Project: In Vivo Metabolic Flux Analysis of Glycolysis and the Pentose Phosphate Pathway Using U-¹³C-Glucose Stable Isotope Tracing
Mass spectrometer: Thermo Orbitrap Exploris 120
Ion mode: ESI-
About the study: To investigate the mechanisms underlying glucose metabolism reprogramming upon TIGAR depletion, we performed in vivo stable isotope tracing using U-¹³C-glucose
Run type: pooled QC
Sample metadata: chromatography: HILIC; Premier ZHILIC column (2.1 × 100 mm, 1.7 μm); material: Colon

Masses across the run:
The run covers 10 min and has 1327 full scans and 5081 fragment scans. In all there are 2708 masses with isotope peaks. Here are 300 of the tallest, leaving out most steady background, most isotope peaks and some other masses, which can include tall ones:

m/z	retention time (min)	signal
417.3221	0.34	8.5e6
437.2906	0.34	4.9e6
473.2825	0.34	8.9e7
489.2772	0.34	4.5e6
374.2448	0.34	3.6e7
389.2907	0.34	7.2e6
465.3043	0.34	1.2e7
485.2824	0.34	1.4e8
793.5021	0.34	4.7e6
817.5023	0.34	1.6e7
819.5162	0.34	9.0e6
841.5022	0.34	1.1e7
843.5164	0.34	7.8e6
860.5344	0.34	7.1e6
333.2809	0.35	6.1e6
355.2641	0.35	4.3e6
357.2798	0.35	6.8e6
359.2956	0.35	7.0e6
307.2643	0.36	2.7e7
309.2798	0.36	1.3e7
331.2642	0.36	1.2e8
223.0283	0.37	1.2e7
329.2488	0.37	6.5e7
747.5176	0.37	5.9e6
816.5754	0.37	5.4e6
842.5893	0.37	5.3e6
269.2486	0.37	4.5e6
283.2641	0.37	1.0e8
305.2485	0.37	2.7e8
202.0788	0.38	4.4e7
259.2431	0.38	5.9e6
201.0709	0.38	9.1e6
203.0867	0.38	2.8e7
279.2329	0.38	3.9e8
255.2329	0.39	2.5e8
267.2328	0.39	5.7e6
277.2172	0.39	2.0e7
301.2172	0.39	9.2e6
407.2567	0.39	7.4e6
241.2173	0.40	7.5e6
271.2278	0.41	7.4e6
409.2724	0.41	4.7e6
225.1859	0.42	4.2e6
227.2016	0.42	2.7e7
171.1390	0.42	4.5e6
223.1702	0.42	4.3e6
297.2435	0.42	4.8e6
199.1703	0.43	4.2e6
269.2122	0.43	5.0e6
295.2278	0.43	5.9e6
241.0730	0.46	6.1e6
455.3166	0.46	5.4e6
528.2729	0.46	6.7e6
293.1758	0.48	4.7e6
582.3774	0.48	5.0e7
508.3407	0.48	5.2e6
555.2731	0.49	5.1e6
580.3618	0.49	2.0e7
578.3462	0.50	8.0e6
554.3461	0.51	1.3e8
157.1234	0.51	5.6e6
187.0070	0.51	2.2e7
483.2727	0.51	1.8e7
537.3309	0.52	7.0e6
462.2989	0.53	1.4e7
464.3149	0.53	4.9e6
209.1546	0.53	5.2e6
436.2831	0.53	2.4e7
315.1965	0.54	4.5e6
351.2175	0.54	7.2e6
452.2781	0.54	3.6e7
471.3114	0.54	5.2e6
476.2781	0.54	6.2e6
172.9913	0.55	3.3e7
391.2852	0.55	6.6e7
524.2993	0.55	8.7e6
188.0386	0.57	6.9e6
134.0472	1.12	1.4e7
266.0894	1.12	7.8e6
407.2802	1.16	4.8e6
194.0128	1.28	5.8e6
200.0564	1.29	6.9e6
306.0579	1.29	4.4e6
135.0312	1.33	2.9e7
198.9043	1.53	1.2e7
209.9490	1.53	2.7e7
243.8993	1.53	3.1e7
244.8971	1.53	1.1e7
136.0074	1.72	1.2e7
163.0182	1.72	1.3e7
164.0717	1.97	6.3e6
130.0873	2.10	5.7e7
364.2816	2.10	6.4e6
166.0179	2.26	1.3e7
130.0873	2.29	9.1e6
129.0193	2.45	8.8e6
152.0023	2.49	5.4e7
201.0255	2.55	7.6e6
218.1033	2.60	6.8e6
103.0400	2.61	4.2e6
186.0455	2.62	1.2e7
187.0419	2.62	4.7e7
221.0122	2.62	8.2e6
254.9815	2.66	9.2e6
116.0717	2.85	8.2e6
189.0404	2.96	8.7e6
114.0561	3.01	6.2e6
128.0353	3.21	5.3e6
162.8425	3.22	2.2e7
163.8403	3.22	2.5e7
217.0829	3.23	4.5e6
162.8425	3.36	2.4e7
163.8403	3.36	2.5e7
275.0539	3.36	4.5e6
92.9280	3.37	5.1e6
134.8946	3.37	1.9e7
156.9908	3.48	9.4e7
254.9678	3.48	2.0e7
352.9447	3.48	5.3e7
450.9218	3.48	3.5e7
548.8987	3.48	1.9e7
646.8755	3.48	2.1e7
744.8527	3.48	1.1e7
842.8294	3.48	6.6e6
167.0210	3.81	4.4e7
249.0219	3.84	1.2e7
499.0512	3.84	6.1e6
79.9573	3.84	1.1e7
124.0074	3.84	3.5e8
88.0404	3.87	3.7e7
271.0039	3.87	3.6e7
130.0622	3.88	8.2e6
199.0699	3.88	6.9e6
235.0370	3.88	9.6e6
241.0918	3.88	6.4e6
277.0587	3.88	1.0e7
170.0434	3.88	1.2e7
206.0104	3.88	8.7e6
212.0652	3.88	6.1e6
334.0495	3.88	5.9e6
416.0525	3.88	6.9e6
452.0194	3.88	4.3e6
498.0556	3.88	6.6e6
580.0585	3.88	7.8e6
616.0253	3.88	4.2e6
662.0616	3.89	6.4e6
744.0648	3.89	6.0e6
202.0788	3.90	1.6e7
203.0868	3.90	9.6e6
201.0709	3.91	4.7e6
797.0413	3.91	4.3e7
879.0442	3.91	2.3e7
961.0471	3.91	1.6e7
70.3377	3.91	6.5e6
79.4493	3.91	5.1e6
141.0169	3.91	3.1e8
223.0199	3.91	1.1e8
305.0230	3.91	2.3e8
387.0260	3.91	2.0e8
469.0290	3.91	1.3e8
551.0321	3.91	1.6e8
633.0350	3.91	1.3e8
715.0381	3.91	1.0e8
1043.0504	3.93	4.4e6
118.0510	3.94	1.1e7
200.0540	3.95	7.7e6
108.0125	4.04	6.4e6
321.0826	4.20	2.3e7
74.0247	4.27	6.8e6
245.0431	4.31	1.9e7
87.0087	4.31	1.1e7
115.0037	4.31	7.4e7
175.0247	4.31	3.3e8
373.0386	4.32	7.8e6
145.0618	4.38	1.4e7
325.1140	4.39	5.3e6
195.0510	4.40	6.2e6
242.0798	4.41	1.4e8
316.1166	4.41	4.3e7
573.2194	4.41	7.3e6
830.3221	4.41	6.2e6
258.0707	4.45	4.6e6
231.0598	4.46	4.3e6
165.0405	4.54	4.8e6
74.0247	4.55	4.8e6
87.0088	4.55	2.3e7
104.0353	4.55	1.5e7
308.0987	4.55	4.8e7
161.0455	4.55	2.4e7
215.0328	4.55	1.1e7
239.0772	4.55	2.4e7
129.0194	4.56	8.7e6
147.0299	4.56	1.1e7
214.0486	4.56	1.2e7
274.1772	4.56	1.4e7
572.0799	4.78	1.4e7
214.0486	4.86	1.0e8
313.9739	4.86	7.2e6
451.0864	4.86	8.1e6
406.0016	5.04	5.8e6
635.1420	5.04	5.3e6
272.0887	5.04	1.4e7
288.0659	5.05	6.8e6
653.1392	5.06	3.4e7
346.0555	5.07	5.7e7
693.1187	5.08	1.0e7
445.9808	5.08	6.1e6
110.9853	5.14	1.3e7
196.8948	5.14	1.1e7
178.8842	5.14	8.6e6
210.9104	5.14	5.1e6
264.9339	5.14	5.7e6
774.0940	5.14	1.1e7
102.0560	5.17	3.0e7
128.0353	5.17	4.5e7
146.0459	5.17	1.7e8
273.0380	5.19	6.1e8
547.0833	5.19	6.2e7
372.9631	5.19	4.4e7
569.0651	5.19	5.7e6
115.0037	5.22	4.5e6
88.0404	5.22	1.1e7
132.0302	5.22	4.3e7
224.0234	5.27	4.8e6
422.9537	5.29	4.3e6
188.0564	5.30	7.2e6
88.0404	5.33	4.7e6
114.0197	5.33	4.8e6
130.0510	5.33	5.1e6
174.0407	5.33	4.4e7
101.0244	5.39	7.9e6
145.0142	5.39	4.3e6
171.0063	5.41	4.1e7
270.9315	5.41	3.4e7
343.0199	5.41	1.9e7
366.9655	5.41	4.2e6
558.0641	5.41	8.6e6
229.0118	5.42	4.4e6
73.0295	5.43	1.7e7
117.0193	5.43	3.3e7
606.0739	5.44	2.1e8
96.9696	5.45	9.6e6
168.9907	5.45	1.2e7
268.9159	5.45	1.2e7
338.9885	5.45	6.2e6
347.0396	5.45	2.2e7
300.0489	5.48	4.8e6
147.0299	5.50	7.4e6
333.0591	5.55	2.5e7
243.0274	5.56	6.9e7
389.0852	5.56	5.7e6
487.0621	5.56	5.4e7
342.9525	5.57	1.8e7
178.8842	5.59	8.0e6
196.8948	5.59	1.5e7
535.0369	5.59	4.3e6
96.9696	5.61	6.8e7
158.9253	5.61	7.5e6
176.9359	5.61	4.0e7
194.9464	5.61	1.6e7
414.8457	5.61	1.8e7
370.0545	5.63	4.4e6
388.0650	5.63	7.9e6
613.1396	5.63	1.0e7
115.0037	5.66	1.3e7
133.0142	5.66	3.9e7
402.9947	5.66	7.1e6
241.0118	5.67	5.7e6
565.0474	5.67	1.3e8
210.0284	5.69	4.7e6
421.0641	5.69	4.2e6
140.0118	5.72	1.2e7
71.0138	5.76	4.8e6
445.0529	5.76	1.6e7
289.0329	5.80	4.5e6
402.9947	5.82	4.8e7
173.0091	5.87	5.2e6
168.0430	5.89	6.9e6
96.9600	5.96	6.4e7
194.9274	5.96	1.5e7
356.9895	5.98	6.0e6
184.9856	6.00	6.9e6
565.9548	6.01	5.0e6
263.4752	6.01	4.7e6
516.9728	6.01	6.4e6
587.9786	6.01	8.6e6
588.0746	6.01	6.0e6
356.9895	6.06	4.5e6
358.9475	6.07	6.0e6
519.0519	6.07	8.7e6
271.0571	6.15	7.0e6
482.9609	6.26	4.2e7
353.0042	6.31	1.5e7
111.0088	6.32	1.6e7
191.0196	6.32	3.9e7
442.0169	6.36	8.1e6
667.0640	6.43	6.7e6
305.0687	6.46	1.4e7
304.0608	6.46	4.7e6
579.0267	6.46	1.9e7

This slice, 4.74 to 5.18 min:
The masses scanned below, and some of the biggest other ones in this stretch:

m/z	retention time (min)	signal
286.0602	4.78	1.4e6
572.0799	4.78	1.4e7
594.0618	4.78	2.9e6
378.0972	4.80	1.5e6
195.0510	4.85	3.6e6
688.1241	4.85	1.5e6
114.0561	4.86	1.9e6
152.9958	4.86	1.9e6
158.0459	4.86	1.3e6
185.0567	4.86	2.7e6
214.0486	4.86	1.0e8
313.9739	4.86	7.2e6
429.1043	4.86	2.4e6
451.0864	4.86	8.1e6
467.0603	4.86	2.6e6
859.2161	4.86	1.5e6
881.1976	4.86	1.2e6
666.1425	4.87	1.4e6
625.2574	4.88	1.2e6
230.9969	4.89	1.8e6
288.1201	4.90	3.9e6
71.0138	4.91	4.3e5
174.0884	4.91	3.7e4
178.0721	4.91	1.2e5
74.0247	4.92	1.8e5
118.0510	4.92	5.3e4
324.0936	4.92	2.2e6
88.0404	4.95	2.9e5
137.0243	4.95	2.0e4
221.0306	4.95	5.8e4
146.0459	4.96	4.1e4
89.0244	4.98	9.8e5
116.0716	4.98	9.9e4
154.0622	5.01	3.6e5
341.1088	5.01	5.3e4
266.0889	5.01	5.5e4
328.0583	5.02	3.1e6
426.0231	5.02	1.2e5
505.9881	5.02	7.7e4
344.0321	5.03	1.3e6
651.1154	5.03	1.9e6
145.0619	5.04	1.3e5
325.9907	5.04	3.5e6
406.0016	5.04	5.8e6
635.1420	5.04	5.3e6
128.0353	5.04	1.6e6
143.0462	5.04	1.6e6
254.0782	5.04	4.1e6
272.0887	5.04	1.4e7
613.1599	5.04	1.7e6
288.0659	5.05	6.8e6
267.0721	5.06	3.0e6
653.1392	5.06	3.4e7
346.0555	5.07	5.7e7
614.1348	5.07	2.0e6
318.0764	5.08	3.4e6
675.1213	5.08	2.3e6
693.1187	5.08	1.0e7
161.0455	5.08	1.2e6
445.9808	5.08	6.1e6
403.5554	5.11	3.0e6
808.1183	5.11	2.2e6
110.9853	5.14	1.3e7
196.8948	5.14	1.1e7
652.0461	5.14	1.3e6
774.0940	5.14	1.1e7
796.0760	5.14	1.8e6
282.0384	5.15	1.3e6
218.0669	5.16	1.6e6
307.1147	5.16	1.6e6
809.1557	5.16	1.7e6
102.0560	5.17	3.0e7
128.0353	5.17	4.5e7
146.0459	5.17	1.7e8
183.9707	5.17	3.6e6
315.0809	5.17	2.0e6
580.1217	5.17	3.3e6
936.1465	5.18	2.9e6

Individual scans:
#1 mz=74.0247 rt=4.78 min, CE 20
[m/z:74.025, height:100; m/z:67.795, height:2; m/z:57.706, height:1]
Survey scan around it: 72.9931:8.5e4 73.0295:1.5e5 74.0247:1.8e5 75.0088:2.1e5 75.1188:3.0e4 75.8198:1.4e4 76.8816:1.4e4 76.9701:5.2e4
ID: Ion formula C2H4NO2-; adduct and structure open. Possibly formed in the source.

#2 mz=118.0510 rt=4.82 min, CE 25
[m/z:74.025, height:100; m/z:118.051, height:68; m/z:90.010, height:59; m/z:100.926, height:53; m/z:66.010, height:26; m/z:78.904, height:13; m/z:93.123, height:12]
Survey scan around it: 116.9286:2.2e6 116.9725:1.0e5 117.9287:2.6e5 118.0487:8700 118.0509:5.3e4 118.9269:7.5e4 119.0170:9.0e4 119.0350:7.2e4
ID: Likely threonine, CC(O)C(N)C(=O)O or a close isomer (C4H9NO3, [M-H]-). The spectrum may be mixed.

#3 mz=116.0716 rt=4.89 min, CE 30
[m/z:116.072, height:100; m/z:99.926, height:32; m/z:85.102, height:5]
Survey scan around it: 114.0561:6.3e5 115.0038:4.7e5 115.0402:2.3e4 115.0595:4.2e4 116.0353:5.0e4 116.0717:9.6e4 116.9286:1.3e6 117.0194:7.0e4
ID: Ion formula C5H10NO2-; adduct and structure open. A better scan would help confirm this.

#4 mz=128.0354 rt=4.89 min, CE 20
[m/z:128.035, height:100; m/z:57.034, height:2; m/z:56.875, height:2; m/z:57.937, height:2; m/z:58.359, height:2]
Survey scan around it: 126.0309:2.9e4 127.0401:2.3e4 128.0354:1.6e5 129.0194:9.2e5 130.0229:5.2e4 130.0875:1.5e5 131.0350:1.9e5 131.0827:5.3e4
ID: Ion formula C5H6NO3-; adduct and structure open. A better scan would help confirm this.

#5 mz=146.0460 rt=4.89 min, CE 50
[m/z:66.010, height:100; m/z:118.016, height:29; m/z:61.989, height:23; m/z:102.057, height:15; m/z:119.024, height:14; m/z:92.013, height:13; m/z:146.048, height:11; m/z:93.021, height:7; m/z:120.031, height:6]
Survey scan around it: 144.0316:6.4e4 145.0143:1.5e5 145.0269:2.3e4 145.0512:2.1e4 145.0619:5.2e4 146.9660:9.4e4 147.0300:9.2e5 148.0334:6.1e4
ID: Precursor loses C2H4 to 118.016, CO2 to 102.057, 3 H2O to 92.013. No formula scored well. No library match.

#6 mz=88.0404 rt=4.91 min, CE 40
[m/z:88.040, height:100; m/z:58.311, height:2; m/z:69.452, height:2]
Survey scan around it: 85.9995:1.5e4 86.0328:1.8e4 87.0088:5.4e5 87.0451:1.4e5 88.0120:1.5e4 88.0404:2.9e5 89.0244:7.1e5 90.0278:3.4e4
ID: Ion formula C3H6NO2-; adduct and structure open. A better scan would help confirm this.

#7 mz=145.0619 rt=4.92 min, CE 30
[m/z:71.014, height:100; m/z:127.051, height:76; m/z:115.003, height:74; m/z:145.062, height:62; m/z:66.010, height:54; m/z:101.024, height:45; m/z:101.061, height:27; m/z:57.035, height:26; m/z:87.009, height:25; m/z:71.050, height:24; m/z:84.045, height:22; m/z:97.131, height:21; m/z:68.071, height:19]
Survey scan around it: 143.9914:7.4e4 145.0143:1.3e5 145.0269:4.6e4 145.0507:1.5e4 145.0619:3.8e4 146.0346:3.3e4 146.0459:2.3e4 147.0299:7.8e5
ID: Likely Glutamine, NC(=O)CCC(N)C(=O)O (C5H10N2O3, [M-H]-). (p = 0.77) The spectrum may be mixed.
Annotated peaks: 145.062: C5H9N2O3- (precursor); 127.051: C5H7N2O2-; 101.024: C4H5O3-; 87.009: C3H3O3-; 84.045: C4H6NO-; 71.050: C4H7O-; 71.014: C3H3O2-; 57.035: C3H5O-
Candidates for C5H10N2O3 [M-H]-, with the chance of each: Glutamine, NC(=O)CCC(N)C(=O)O: 0.77; something else: 0.23

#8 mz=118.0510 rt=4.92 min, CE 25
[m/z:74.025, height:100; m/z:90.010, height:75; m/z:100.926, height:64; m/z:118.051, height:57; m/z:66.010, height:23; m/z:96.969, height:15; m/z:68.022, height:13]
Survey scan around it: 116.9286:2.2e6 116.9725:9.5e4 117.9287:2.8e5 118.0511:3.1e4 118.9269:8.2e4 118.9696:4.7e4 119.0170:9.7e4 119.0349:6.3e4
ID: Likely threonine, CC(O)C(N)C(=O)O or a close isomer (C4H9NO3, [M-H]-). The spectrum may be mixed.

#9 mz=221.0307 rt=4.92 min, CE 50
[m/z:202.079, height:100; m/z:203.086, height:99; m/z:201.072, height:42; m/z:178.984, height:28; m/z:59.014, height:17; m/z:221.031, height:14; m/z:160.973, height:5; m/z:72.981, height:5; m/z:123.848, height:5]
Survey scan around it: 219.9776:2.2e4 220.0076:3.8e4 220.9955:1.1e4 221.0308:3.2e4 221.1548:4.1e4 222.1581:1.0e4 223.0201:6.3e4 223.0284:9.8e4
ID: Ion formula probably C7H9O8-. This ion alone may not settle the call. Much of the strong signal is not assigned to this ion. The spectrum may be mixed.

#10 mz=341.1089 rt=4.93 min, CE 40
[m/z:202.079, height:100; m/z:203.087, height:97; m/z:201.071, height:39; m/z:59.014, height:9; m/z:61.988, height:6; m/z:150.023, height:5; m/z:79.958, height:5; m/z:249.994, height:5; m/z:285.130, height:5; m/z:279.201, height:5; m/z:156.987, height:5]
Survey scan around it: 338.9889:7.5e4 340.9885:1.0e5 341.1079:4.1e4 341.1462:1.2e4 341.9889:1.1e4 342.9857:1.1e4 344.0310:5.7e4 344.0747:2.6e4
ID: Small ions: 59.014 C2H3O2-. Tentative formulas, best first: C15H22N2O3PS- 0.52. If right, neutral C15H23N2O3PS, [M-H]-. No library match. The spectrum may be mixed.

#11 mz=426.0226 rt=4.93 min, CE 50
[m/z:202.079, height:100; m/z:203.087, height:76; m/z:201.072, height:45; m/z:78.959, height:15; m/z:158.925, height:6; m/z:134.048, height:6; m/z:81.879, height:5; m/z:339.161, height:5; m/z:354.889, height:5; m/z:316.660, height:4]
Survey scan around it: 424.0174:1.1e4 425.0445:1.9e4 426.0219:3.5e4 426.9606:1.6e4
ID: Tentative formulas, best first: C16H13NO11P- 0.16. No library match.

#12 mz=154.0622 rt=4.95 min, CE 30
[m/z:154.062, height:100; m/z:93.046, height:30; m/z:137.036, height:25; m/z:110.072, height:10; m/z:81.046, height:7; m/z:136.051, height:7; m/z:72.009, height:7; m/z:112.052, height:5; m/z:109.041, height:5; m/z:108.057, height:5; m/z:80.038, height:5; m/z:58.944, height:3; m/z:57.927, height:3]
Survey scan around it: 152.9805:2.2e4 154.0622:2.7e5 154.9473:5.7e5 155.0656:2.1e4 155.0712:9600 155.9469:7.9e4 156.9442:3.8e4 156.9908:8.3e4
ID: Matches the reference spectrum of histidine. Formula C6H9N3O2, ion [M-H]-, structure NC(Cc1c[nH]cn1)C(=O)O.
Annotated peaks: 154.062: C6H8N3O2- (precursor); 137.036: C6H5N2O2-; 136.051: C6H6N3O-; 110.072: C5H8N3-; 109.041: C5H5N2O-; 108.057: C5H6N3-; 93.046: C5H5N2-; 81.046: C4H5N2-; 80.038: C4H4N2-•; 72.009: C2H2NO2-

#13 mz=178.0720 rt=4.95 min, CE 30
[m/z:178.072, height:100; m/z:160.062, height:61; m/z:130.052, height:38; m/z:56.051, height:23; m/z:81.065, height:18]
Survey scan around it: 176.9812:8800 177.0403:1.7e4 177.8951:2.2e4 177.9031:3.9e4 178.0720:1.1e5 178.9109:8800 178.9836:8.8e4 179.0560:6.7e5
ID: Ion C6H12NO5-, likely [M-H]- of C6H13NO5; structure open. (p = 0.80).
Annotated peaks: 178.072: C6H12NO5- (precursor); 160.062: C6H10NO4-; 130.052: C5H8NO3-; 56.051: C3H6N-

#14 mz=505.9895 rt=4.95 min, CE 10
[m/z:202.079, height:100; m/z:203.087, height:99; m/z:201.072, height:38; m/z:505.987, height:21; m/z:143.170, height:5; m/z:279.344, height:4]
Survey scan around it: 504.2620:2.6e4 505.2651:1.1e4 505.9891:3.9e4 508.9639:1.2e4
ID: Reads as copper adduct ion (CuC13H18N3O12Cl-). (p = 0.57)

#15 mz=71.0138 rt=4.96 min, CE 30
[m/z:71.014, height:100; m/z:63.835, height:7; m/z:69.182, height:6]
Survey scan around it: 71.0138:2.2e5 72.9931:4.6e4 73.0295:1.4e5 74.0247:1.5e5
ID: Ion formula C3H3O2-; adduct and structure open. Possibly formed in the source.

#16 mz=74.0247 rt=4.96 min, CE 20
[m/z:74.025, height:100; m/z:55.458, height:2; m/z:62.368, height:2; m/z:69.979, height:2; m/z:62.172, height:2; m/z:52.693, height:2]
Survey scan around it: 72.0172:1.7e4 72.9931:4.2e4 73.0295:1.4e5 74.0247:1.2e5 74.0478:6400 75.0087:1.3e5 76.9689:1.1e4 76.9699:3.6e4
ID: Ion formula C2H4NO2-; adduct and structure open. Possibly formed in the source.

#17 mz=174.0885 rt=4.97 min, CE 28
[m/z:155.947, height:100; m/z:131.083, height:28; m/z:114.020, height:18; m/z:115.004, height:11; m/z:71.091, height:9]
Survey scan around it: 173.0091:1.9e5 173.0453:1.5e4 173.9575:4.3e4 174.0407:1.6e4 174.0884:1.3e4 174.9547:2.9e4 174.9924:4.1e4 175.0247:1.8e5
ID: Ion formula probably C6H12N3O3-. Much of the strong signal is not assigned to this ion. The spectrum may be mixed.

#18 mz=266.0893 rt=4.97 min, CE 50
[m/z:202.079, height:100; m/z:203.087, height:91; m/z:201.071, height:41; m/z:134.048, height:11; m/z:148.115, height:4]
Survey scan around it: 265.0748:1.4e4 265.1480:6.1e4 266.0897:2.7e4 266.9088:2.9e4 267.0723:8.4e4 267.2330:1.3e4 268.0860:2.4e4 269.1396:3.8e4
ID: Ion formula probably C10H12N5O4-. Much of the strong signal is not assigned to this ion.

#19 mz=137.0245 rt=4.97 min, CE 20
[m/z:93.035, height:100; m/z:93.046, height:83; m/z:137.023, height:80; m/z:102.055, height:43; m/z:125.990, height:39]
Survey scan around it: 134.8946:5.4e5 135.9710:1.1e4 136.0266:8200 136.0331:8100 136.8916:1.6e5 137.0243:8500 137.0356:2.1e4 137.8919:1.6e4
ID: Ion C7H5O3-, likely [M-H]- of C7H6O3; structure open. The spectrum may be mixed.

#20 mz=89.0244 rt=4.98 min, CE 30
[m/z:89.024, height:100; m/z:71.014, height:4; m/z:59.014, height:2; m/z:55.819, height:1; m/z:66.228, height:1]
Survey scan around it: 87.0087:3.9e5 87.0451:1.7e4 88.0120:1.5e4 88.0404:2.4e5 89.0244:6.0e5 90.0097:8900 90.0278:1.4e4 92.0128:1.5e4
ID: Tentatively Glyceraldehyde, O=CC(O)CO or a related isomer (C3H6O3, [M-H]-). (p = 0.53).
Annotated peaks: 89.024: C3H5O3- (precursor); 71.014: C3H3O2-; 59.014: C2H3O2-

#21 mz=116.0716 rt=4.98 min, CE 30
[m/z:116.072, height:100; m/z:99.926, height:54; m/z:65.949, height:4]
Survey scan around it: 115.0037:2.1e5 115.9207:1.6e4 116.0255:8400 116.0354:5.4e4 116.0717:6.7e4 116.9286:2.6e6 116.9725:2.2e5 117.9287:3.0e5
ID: Ion formula C5H10NO2-; adduct and structure open. A better scan would help confirm this. The spectrum may be mixed.

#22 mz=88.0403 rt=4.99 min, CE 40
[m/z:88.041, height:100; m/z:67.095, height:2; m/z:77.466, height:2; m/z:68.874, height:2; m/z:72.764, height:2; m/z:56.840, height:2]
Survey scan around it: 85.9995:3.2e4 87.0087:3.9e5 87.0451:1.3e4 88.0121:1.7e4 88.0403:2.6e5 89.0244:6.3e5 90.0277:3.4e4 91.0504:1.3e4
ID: Ion formula probably C3H6NO2-. Possibly formed in the source.

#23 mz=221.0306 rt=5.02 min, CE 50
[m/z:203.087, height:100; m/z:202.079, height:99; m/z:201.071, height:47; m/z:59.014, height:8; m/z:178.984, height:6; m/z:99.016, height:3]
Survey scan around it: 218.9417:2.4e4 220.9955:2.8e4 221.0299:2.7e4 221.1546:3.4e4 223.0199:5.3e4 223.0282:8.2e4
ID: Ion formula probably C7H9O8-. This ion alone may not settle the call. Much of the strong signal is not assigned to this ion. The spectrum may be mixed.

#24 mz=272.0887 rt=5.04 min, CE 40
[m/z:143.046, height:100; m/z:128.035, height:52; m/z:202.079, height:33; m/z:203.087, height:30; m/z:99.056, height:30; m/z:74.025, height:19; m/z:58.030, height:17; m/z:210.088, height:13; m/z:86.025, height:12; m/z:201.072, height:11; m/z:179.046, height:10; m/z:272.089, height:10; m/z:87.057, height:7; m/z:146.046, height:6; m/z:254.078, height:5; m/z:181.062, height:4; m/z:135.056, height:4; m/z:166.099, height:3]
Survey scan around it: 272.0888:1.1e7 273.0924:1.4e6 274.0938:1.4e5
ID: Ion formula C10H14N3O6-; adduct and structure open. (p = 0.95). Class: Carboxylic acids and derivatives.
Annotated peaks: 272.089: C10H14N3O6- (precursor); 254.078: C10H12N3O5-; 210.088: C9H12N3O3-; 179.046: C8H7N2O3-; 146.046: C5H8NO4-; 143.046: C5H7N2O3-; 128.035: C5H6NO3-; 99.056: C4H7N2O-; 87.057: C3H7N2O-; 86.025: C3H4NO2-; 74.025: C2H4NO2-; 58.030: C2H4NO-

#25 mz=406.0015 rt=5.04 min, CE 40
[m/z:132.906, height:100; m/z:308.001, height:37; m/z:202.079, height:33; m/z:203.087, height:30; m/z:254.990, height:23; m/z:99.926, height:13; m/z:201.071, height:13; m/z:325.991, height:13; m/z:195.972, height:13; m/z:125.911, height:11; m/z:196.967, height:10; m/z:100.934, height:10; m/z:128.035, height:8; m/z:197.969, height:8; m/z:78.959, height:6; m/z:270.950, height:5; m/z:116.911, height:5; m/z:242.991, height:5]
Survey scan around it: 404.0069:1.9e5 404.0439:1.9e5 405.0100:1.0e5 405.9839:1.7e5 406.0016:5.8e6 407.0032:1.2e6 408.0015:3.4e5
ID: Reads as inorganic or metal-containing ion. (p = 0.80)

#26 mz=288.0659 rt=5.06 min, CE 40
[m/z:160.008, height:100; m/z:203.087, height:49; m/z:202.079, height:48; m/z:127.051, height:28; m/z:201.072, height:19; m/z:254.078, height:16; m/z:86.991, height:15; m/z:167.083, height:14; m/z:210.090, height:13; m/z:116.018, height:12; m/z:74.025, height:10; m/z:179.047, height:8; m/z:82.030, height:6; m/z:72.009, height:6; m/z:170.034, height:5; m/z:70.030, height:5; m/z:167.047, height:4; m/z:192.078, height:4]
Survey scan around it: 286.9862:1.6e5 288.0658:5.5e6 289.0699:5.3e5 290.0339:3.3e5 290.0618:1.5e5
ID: Ion formula C10H14N3O5S-; adduct and structure open. (p = 0.98).
Annotated peaks: 254.078: C10H12N3O5-; 192.078: C9H10N3O2-; 179.047: C8H7N2O3-; 167.083: C8H11N2O2-; 167.047: C7H7N2O3-; 160.008: C5H6NO3S-; 127.051: C5H7N2O2-; 116.018: C4H6NOS-; 86.991: C3H3OS-; 82.030: C4H4NO-; 74.025: C2H4NO2-; 72.009: C2H2NO2-; 70.030: C3H4NO-

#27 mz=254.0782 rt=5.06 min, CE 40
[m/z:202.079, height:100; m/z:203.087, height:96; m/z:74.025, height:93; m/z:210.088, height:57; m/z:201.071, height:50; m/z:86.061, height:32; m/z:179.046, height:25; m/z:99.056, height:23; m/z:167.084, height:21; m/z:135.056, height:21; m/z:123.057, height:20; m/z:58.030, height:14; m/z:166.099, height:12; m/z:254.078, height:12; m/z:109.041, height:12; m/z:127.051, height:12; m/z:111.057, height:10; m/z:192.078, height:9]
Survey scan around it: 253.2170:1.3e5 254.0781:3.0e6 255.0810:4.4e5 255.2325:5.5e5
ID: Comes out with scan 26, whose fragments include this mass, so it may be a piece broken off in the ion source. From this scan alone: Ion formula C10H12N3O5-; adduct and structure open. (p = 0.93). Class: Carboxylic acids and derivatives. This ion alone may not settle the call.
Annotated peaks: 254.078: C10H12N3O5- (precursor); 210.088: C9H12N3O3-; 192.078: C9H10N3O2-; 179.046: C8H7N2O3-; 167.084: C8H11N2O2-; 166.099: C8H12N3O-; 135.056: C7H7N2O-; 127.051: C5H7N2O2-; 123.057: C6H7N2O-; 111.057: C5H7N2O-; 109.041: C5H5N2O-; 99.056: C4H7N2O-; 86.061: C4H8NO-; 74.025: C2H4NO2-; 58.030: C2H4NO-

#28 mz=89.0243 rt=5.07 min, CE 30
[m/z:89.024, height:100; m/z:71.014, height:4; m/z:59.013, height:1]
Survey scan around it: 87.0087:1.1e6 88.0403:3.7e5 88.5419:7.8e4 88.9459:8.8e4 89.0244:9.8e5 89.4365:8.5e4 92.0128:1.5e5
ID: Tentatively Glyceraldehyde, O=CC(O)CO or a related isomer (C3H6O3, [M-H]-). (p = 0.53).
Annotated peaks: 89.024: C3H5O3- (precursor); 71.014: C3H3O2-; 59.013: C2H3O2-

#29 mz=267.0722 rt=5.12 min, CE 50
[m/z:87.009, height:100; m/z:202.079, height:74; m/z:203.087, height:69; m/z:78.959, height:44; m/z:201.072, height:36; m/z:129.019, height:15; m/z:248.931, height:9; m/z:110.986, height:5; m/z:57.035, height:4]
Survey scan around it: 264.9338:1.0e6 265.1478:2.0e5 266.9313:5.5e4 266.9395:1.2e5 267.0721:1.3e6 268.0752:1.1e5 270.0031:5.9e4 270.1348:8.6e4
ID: Ion formula C9H15O9-; adduct and structure open. A better scan would help confirm this. Much of the strong signal is not assigned to this ion.

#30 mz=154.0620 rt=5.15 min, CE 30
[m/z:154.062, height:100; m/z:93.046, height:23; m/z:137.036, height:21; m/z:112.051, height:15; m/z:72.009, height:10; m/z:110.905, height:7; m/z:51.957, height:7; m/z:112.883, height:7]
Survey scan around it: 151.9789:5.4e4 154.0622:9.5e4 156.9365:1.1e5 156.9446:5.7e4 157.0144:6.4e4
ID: Ion formula C6H8N3O2-; adduct and structure open. (p = 1.00).
Annotated peaks: 154.062: C6H8N3O2- (precursor); 137.036: C6H5N2O2-; 112.051: C4H6N3O-; 93.046: C5H5N2-; 72.009: C2H2NO2-

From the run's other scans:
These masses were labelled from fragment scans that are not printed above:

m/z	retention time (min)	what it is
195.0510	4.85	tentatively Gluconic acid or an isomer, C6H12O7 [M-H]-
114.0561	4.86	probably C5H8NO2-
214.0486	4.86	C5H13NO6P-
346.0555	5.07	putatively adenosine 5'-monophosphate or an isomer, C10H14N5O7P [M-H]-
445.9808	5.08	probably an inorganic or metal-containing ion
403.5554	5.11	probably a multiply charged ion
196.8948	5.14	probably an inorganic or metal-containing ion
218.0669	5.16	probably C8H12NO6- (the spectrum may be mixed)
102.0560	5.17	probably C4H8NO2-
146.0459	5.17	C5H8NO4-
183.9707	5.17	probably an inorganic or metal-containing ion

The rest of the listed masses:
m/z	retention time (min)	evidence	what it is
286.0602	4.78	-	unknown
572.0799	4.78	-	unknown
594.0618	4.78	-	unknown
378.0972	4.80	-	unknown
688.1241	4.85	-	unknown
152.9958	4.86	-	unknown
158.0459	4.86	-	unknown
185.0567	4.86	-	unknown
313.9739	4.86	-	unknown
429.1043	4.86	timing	probably [2M-H]- of the molecule that gives 214.0486 (C5H14NO6P)
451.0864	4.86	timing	probably [2M+Na-2H]- of the molecule that gives 214.0486 (C5H14NO6P)
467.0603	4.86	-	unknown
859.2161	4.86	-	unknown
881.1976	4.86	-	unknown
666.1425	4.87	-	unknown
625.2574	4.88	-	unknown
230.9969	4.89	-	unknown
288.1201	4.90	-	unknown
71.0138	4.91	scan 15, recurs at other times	probably C3H3O2- (perhaps background, or a peak's tail)
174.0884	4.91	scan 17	tentatively C6H12N3O3- (the spectrum may be mixed)
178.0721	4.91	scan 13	probably C6H13NO5 [M-H]-
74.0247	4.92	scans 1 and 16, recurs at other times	probably C2H4NO2- (perhaps background, or a peak's tail)
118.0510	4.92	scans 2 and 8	likely threonine or an isomer, C4H9NO3 [M-H]- (the spectrum may be mixed)
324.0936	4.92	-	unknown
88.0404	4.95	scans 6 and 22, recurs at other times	probably C3H6NO2- (perhaps background, or a peak's tail)
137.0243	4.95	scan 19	probably C7H6O3 [M-H]- (the spectrum may be mixed)
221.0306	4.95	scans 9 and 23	tentatively C7H9O8- (the spectrum may be mixed)
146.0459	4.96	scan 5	unknown
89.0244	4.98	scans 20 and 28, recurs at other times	tentatively Glyceraldehyde or an isomer, C3H6O3 [M-H]- (perhaps background, or a peak's tail)
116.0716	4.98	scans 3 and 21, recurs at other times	probably C5H10NO2- (perhaps background, or a peak's tail)
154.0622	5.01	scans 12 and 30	putatively histidine, C6H9N3O2 [M-H]-
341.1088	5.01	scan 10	unknown
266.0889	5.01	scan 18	tentatively C10H12N5O4- (the spectrum may be mixed)
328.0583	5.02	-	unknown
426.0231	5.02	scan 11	unknown
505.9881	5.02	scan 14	probably a copper adduct ion
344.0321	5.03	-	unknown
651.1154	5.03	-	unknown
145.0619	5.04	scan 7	likely Glutamine, C5H10N2O3 [M-H]- (the spectrum may be mixed)
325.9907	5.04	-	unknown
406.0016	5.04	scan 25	probably an inorganic or metal-containing ion
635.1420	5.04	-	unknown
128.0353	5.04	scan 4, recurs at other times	probably C5H6NO3- (perhaps background, or a peak's tail)
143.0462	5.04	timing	probably an in-source fragment of the molecule that gives 272.0887 (C10H14N3O6-)
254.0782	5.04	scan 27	probably C10H12N3O5-
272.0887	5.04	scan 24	C10H14N3O6-
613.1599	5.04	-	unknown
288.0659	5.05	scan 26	C10H14N3O5S-
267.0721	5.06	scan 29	probably C9H15O9- (the spectrum may be mixed)
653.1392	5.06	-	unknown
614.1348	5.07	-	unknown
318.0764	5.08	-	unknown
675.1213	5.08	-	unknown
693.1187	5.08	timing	probably [2M-H]- of the molecule that gives 346.0555 (putatively adenosine 5'-monophosphate or an isomer)
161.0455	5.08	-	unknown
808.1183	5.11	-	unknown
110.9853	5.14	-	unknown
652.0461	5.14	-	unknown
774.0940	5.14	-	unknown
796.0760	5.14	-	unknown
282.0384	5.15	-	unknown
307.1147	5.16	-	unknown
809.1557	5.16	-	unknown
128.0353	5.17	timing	probably [M-H-H2O]- of the molecule that gives 146.0459 (C5H9NO4)
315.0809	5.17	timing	probably [2M+Na-2H]- of the molecule that gives 146.0459 (C5H9NO4)
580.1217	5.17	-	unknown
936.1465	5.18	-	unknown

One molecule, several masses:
- At 4.86 min, 3 masses probably come from one molecule, C5H14NO6P: 214.0486 [M-H]-, 429.1043 [2M-H]- and 451.0864 [2M+Na-2H]-.
- At 5.07 min, 2 masses probably come from one molecule, putatively adenosine 5'-monophosphate or an isomer (C10H14N5O7P): 346.0555 [M-H]- and 693.1187 [2M-H]-.
- At 5.17 min, 3 masses probably come from one molecule, C5H9NO4: 146.0459 [M-H]-, 128.0353 [M-H-H2O]- and 315.0809 [2M+Na-2H]-.